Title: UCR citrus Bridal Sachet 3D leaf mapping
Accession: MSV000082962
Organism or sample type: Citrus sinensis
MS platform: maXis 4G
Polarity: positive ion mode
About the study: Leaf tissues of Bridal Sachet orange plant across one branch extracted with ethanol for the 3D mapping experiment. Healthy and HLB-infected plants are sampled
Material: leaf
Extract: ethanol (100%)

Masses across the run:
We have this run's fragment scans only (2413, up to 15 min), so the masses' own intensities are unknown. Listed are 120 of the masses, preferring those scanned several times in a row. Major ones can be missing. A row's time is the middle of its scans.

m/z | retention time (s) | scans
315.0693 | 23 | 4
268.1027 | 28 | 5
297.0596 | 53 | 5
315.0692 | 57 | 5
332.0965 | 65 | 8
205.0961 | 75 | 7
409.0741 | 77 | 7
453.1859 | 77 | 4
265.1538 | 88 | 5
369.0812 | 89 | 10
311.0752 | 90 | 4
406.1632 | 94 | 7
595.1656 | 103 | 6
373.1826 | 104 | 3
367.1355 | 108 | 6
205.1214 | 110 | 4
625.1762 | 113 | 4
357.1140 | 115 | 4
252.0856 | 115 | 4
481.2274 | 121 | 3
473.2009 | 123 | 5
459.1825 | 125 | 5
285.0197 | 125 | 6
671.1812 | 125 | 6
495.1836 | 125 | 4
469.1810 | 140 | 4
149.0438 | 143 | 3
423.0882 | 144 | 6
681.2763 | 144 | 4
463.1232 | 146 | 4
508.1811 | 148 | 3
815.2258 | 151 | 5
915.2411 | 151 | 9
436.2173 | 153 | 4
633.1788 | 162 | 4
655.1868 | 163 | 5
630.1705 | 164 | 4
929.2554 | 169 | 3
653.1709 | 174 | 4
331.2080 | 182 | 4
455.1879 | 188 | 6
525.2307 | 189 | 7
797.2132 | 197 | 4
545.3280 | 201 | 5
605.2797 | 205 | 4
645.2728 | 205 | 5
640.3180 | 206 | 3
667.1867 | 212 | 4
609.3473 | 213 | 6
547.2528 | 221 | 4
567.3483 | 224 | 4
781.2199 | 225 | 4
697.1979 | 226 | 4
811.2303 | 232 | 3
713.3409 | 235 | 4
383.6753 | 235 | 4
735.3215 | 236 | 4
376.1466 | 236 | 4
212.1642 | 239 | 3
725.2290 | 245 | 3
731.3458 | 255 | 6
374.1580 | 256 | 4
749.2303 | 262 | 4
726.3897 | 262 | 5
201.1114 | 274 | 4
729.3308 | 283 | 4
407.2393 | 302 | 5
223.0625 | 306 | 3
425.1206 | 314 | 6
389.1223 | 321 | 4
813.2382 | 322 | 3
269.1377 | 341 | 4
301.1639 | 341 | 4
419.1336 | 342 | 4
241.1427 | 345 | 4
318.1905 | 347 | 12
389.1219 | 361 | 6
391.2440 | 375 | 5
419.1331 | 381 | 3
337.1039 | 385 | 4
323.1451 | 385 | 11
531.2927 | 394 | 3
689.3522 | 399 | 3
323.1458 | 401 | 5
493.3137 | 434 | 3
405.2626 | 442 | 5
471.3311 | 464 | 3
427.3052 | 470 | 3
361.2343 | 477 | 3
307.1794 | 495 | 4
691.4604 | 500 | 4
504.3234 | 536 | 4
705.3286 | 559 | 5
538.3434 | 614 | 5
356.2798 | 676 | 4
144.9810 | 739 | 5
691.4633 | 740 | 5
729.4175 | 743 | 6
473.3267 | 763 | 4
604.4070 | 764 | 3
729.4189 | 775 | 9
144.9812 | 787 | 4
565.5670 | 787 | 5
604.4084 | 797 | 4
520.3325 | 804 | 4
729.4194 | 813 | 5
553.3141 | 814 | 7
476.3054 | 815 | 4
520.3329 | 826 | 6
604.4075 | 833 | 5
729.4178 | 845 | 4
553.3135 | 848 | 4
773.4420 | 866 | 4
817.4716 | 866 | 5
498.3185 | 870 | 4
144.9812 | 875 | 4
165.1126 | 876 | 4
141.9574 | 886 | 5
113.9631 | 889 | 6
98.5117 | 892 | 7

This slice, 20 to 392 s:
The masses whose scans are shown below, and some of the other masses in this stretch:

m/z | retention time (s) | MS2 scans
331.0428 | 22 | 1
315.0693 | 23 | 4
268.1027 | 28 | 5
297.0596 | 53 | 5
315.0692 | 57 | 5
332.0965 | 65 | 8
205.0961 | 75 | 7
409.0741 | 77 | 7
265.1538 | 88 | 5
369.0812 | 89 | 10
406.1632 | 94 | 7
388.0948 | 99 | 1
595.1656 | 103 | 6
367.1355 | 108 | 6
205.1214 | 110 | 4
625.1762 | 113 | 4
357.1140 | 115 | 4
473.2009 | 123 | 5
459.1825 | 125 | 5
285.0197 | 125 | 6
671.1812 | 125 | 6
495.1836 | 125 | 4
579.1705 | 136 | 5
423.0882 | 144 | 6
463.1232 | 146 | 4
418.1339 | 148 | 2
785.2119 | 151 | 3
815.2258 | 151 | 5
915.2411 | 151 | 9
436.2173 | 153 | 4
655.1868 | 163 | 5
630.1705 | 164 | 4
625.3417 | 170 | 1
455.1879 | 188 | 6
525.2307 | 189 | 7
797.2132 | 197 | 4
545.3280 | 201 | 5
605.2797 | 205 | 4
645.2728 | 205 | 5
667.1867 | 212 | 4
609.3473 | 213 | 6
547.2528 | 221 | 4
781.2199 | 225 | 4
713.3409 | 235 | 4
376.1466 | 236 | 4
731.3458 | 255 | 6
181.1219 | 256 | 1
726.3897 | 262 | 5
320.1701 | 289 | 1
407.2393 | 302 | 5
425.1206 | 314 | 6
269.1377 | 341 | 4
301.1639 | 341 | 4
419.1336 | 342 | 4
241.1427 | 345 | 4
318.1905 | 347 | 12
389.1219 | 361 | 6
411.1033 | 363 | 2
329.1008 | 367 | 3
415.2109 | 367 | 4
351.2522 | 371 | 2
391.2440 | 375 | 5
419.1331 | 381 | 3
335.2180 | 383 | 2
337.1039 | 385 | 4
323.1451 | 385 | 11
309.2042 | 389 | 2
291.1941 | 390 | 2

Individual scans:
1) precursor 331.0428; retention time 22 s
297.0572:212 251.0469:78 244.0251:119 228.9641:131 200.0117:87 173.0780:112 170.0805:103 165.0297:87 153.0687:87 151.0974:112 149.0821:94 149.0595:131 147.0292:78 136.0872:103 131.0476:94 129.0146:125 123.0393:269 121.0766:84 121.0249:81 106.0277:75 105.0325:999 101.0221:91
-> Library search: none. Formula candidates: C10H12N4O7P+, score 0.41.

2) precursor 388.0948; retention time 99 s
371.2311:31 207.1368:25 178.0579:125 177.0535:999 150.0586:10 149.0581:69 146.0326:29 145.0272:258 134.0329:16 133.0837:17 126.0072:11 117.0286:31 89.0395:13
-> C16H19O11+; most likely C16H18O11 as [M+H]+. No structure assigned. The selected precursor is its M+1 isotope peak. Confidence 0.92.

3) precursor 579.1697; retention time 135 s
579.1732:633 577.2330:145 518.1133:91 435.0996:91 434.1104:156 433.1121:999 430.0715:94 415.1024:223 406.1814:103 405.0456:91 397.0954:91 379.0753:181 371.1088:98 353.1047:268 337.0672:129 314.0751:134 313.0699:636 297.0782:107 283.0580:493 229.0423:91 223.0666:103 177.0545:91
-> [M+H]+ of C27H30O14: Vitexin-2''-O-rhamnoside, CC1OC(OC2C(c3c(O)cc(O)c4c(=O)cc(-c5ccc(O)cc5)oc34)OC(CO)C(O)C2O)C(O)C(O)C1O, or an isomer much like it. Confidence 0.93.
Peak formulas, by exact mass:
  177.0545 C10H9O3+
  283.0580 C16H11O5+
  297.0782 C10H17O10+
  313.0699 C17H13O6+
  337.0672 C19H13O6+
  353.1047 C13H21O11+
  371.1088 C20H19O7+
  397.0954 C14H21O13+
  405.0456 C18H13O11+
  415.1024 C21H19O9+
  433.1121 C21H21O10+
  579.1732 C27H31O14+ (precursor)
Ranked candidates for C27H30O14 [M+H]+:
  Vitexin-2''-O-rhamnoside, CC1OC(OC2C(c3c(O)cc(O)c4c(=O)cc(-c5ccc(O)cc5)oc34)OC(CO)C(O)C2O)C(O)C(O)C1O 0.16
  CC1OC(Oc2ccccc2-c2cc(=O)c3c(O)cc(O)c(C4OC(CO)C(O)C(O)C4O)c3o2)C(O)C(O)C1O 0.04
  none of these 0.80

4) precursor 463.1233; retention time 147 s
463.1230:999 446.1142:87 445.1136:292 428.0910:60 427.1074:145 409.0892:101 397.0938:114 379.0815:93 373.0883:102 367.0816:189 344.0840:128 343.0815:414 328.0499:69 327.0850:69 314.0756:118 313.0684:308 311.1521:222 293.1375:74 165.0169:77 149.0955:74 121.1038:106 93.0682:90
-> The ion is C22H23O11+. Confidence 0.99.
Peak formulas, by exact mass:
  93.0682 C7H9+
  149.0955 C10H13O+
  165.0169 C8H5O4+
  313.0684 C17H13O6+
  327.0850 C18H15O6+
  343.0815 C18H15O7+
  367.0816 C20H15O7+
  373.0883 C19H17O8+
  379.0815 C21H15O7+
  397.0938 C21H17O8+
  409.0892 C22H17O8+
  445.1136 C22H21O10+
  463.1230 C22H23O11+ (precursor)

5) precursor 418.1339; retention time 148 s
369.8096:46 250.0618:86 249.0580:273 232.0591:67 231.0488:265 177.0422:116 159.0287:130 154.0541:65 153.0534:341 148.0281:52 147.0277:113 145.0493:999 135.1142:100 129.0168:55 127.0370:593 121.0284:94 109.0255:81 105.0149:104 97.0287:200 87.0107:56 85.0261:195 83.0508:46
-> C17H24NO11+; most likely C17H20O11 as [M+NH4]+. No structure assigned. Confidence 0.96.
Peak formulas, by exact mass:
  97.0287 C5H5O2+
  121.0284 C7H5O2+
  127.0370 C6H7O3+
  129.0168 C5H5O4+
  145.0493 C6H9O4+
  147.0277 C5H7O5+
  153.0534 C8H9O3+
  159.0287 C6H7O5+
  231.0488 C9H11O7+
  249.0580 C9H13O8+
Ranked candidates for C17H20O11 [M+NH4]+:
  COC(=O)c1ccccc1OC1OC(COC(=O)CC(=O)O)C(O)C(O)C1O (in silico) 0.11
  none of these 0.89

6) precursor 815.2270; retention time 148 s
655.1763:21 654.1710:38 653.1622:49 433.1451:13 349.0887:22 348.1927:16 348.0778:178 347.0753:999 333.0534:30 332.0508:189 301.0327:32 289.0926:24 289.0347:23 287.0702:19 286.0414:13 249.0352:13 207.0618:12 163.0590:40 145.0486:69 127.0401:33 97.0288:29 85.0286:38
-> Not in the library, but it fragments like 3-O-[b-D-Apiofuranosyl-(1-2)-[b-D-glucopyranosyl-( (COc1cc(-c2oc3cc(O)c(OC)c(O)c3c(=O)c2OC2OC(COC3OC(CO)C(O)C(O)C3O)C(O)C(O)C2OC2OCC(O)(CO)C2O)ccc1O) offset by +12.0000 = +C. 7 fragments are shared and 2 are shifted. Likely C35H42O22, observed as [M+H]+. The scaffold is a hypothesis.
Peak formulas, by exact mass:
  85.0286 C4H5O2+
  97.0288 C5H5O2+
  145.0486 C6H9O4+
  347.0753 C17H15O8+

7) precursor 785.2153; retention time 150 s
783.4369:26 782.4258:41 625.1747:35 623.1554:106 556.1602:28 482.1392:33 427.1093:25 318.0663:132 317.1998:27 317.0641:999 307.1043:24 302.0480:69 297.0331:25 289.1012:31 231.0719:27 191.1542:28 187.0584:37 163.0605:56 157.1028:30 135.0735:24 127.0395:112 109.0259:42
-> C34H41O21+; most likely C34H40O21 as [M+H]+. No structure assigned. Confidence 0.90.
Peak formulas, by exact mass:
  127.0395 C6H7O3+
  163.0605 C6H11O5+
  317.0641 C16H13O7+
  623.1554 C28H31O16+

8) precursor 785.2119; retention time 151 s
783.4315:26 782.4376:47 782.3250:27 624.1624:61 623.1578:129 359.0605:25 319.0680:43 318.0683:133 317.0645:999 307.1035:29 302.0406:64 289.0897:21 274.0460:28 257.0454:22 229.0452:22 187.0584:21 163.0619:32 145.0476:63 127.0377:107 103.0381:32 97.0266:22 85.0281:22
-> C34H41O21+; most likely C34H40O21 as [M+H]+. No structure assigned. Confidence 0.95.
Peak formulas, by exact mass:
  127.0377 C6H7O3+
  145.0476 C6H9O4+
  317.0645 C16H13O7+
  623.1578 C28H31O16+

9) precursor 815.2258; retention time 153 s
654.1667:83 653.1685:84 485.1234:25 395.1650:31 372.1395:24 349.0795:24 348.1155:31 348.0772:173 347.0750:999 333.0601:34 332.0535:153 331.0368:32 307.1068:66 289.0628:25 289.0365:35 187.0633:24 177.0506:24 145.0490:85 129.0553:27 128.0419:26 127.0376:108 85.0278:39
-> C35H43O22+; most likely C35H42O22 as [M+H]+. No structure assigned. Confidence 0.92.
Peak formulas, by exact mass:
  127.0376 C6H7O3+
  145.0490 C6H9O4+
  347.0750 C17H15O8+
  653.1685 C29H33O17+
Ranked candidates for C35H42O22 [M+H]+:
  COc1cc(-c2oc3c(OC)c(O)cc(O)c3c(=O)c2OC2OC(COC(=O)CC(C)(O)CC(=O)OC3OC(CO)C(O)C(O)C3O)C(O)C(O)C2O)ccc1O 0.16
  none of these 0.84

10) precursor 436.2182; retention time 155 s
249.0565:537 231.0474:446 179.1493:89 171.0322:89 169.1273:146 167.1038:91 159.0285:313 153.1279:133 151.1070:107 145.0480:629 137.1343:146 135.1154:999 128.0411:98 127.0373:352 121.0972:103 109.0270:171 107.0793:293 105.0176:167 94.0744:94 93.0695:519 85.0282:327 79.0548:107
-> C19H34NO10+; most likely C19H30O10 as [M+NH4]+. No structure assigned. Confidence 0.95. Likely class: Prenol lipids.
Peak formulas, by exact mass:
  79.0548 C6H7+
  85.0282 C4H5O2+
  93.0695 C7H9+
  105.0176 C3H5O4+
  109.0270 C6H5O2+
  127.0373 C6H7O3+
  135.1154 C10H15+
  145.0480 C6H9O4+
  153.1279 C10H17O+
  159.0285 C6H7O5+
  231.0474 C9H11O7+
Ranked candidates for C19H30O10 [M+NH4]+:
  CC(C)C1=CC(OC2OC(COC(=O)CC(=O)O)C(O)C(O)C2O)C(C)(O)CC1 0.16
  CC(C)C1=C(OC2OC(COC(=O)CC(=O)O)C(O)C(O)C2O)CC(C)(O)CC1 0.06
  none of these 0.78

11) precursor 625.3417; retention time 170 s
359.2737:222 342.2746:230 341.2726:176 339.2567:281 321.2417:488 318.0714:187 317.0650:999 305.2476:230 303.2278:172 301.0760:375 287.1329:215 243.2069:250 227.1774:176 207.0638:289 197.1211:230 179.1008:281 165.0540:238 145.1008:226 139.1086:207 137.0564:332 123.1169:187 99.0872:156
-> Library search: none. No confident formula. Small ions: 145.1008 C11H13+, 123.1169 C9H15+.

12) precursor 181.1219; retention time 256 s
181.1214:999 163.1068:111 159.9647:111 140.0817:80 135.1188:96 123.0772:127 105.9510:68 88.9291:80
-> Ion formula probably C11H17O2+.

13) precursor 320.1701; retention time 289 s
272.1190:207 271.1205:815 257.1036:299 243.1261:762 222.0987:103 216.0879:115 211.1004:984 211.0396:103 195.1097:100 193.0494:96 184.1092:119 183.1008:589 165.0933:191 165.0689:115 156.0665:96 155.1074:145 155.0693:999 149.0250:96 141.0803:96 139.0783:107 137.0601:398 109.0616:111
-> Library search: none. No confident formula. Small ions: 155.1074 C9H15O2+.

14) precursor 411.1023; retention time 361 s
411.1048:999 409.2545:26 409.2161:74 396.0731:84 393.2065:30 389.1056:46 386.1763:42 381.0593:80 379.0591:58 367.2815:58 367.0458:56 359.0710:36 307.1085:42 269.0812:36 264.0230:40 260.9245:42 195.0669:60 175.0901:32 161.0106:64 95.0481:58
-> Ion formula probably C20H20NaO8+. A better scan would help confirm this.

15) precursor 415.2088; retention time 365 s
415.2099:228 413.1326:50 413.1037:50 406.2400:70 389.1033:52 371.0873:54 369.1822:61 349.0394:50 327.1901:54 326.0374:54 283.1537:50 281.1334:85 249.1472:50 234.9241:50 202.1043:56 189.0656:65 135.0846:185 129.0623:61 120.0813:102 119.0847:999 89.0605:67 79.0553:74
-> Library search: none. No confident formula. Small ions: 120.0813 C8H10N+, 89.0605 C4H9O2+, 79.0553 C6H7+.

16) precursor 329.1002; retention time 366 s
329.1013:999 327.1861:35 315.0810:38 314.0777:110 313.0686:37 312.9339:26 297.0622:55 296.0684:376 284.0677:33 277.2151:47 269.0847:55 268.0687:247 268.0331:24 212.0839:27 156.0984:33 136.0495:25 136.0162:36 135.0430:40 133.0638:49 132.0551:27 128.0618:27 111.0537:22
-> C18H17O6+; most likely C18H16O6 as [M+H]+. No structure assigned. Confidence 0.87.
Peak formulas, by exact mass:
  133.0638 C9H9O+
  135.0430 C8H7O2+
  313.0686 C17H13O6+
  329.1013 C18H17O6+ (precursor)
Ranked candidates for C18H16O6 [M+H]+:
  3-hydroxy-5,6-dimethoxy-2-(2-methoxyphenyl)chromen-4-one, COc1ccccc1-c1oc2ccc(OC)c(OC)c2c(=O)c1O 0.07
  2-(2,3-dimethoxyphenyl)-3-hydroxy-5-methoxychromen-4-one, COc1cccc(-c2oc3cccc(OC)c3c(=O)c2O)c1OC 0.06
  none of these 0.87

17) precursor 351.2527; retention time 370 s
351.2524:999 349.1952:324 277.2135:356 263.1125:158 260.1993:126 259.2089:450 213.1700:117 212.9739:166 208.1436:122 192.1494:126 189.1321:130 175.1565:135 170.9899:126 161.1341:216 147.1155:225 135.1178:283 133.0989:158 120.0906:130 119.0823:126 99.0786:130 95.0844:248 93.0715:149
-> Ion formula probably C21H35O4+.

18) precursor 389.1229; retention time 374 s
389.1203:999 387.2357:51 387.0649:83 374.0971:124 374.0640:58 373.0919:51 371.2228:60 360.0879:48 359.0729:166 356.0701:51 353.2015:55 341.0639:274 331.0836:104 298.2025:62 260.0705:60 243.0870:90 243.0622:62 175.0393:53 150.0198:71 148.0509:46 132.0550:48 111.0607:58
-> Ion formula probably C20H21O8+. Confidence 0.69.
Peak formulas, by exact mass:
  175.0393 C10H7O3+
  243.0622 C14H11O4+
  243.0870 C11H15O6+
  341.0639 C18H13O7+
  359.0729 C18H15O8+
  373.0919 C19H17O8+
  389.1203 C20H21O8+ (precursor)
Ranked candidates for C20H20O8 [M+H]+:
  5-Demethylnobiletin, COc1ccc(-c2cc(=O)c3c(O)c(OC)c(OC)c(OC)c3o2)cc1OC 0.07
  COc1cc(OC)cc(-c2oc3cc(OC)c(O)c(OC)c3c(=O)c2OC)c1 0.03
  none of these 0.90

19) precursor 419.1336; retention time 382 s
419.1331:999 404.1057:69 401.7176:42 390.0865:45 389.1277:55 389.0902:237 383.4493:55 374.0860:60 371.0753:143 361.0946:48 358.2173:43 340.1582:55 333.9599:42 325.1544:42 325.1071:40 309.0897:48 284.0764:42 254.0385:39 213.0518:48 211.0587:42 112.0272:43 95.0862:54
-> The ion is C21H23O9+. A better scan would help confirm this.

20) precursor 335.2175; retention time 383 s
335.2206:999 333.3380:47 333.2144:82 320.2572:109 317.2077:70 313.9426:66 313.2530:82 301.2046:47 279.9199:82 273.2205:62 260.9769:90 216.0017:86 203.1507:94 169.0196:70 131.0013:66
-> Ion formula probably C18H32NaO4+. A better scan would help confirm this.

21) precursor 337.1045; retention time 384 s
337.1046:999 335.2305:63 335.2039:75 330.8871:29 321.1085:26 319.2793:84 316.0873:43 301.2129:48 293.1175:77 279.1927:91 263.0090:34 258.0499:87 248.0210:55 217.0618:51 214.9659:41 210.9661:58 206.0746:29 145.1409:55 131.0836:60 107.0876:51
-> Ion formula probably C18H18NaO5+. Another ion of the same compound would help confirm this.

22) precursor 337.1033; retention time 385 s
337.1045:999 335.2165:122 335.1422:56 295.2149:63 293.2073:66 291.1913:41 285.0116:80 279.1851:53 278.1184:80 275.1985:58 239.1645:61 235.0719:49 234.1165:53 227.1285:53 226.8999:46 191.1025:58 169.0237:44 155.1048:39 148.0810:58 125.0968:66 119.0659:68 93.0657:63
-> Ion formula probably C18H18NaO5+. Another ion of the same compound would help confirm this.

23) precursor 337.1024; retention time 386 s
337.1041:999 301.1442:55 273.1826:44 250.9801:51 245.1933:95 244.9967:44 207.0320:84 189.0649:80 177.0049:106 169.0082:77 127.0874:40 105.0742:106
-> Ion formula probably C18H18NaO5+. Another ion of the same compound would help confirm this.

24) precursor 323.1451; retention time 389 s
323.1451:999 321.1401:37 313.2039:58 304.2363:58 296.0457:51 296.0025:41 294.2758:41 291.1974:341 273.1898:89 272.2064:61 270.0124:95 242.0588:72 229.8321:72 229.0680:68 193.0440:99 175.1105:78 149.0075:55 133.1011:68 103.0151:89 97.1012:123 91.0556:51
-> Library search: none. No confident formula. Small ions: 133.1011 C10H13+, 97.1012 C7H13+.

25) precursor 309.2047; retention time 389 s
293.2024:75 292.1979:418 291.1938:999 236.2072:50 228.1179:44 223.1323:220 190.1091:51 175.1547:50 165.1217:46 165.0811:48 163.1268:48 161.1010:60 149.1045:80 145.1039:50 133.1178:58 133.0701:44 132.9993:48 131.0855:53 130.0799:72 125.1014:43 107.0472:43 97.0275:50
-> C18H29O4+; most likely C18H28O4 as [M+H]+. No structure assigned. A better scan would help confirm this. Confidence 0.73.
Peak formulas, by exact mass:
  97.0275 C5H5O2+
  107.0472 C7H7O+
  131.0855 C10H11+
  223.1323 C13H19O3+
  291.1938 C18H27O3+

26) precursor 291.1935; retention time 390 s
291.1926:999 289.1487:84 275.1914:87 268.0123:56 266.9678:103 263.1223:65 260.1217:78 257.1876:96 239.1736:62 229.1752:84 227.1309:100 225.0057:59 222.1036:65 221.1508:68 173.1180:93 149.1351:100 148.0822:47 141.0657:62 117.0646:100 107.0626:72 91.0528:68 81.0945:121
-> Ion formula probably C18H27O3+. A better scan would help confirm this.

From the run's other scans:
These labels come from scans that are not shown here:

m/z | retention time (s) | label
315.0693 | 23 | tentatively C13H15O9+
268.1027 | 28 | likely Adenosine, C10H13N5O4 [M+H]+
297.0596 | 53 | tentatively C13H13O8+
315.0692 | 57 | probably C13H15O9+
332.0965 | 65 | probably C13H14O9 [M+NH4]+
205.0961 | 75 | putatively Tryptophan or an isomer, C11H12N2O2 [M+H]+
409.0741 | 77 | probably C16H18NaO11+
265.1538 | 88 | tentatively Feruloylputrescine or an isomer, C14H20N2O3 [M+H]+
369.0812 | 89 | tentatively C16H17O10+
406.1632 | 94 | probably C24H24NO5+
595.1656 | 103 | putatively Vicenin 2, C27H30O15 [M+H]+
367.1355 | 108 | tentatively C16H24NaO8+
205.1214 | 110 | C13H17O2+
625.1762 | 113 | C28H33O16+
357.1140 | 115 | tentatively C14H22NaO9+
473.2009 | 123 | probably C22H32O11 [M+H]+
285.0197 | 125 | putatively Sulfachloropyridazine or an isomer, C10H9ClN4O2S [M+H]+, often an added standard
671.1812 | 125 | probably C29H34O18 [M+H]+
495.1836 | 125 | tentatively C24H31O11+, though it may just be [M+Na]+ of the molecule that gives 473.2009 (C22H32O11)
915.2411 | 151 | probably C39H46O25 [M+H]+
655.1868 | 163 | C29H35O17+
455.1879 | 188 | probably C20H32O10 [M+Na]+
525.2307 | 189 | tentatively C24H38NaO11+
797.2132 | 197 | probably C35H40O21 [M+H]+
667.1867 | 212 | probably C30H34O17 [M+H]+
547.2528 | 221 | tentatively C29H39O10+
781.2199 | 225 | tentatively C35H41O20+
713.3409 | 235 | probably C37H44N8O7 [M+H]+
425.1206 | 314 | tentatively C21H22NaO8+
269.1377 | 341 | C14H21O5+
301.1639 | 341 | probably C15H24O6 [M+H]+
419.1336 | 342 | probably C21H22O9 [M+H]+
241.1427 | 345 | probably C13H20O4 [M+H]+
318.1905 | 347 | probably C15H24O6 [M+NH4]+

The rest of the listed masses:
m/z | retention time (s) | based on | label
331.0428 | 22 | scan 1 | unlabelled
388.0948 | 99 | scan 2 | perhaps an isotope peak of C16H19O11+
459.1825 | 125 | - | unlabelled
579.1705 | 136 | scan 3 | Vitexin-2''-O-rhamnoside or an isomer, C27H30O14 [M+H]+
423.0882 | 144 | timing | probably [M+Na]+ of the molecule that gives 418.1339 (C17H20O11)
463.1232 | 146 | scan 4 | C22H23O11+
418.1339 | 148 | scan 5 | probably C17H20O11 [M+NH4]+
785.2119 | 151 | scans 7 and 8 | probably C34H40O21 [M+H]+
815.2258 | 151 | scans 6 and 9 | probably C35H42O22 [M+H]+
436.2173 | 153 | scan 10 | probably C19H30O10 [M+NH4]+
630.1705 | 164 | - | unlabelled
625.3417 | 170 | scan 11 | unlabelled
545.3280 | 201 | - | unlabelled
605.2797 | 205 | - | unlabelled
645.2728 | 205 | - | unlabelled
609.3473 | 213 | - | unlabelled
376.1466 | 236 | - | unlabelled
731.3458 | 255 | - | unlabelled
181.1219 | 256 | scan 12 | tentatively C11H17O2+
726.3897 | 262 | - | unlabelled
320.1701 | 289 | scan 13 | unlabelled
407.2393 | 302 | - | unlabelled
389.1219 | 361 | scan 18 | tentatively C20H21O8+
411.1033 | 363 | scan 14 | tentatively C20H20NaO8+
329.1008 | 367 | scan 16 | probably C18H16O6 [M+H]+
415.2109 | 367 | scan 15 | unlabelled
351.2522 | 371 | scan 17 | tentatively C21H35O4+
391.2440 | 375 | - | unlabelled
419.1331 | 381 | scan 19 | probably C21H23O9+
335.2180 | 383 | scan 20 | tentatively C18H32NaO4+
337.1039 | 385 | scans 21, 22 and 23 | tentatively C18H18NaO5+
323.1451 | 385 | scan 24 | unlabelled
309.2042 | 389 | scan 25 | probably C18H28O4 [M+H]+
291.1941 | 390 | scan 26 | tentatively C18H27O3+

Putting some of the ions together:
- At 148 s, 2 masses probably come from one molecule, C17H20O11: 418.1339 [M+NH4]+ and 423.0882 [M+Na]+.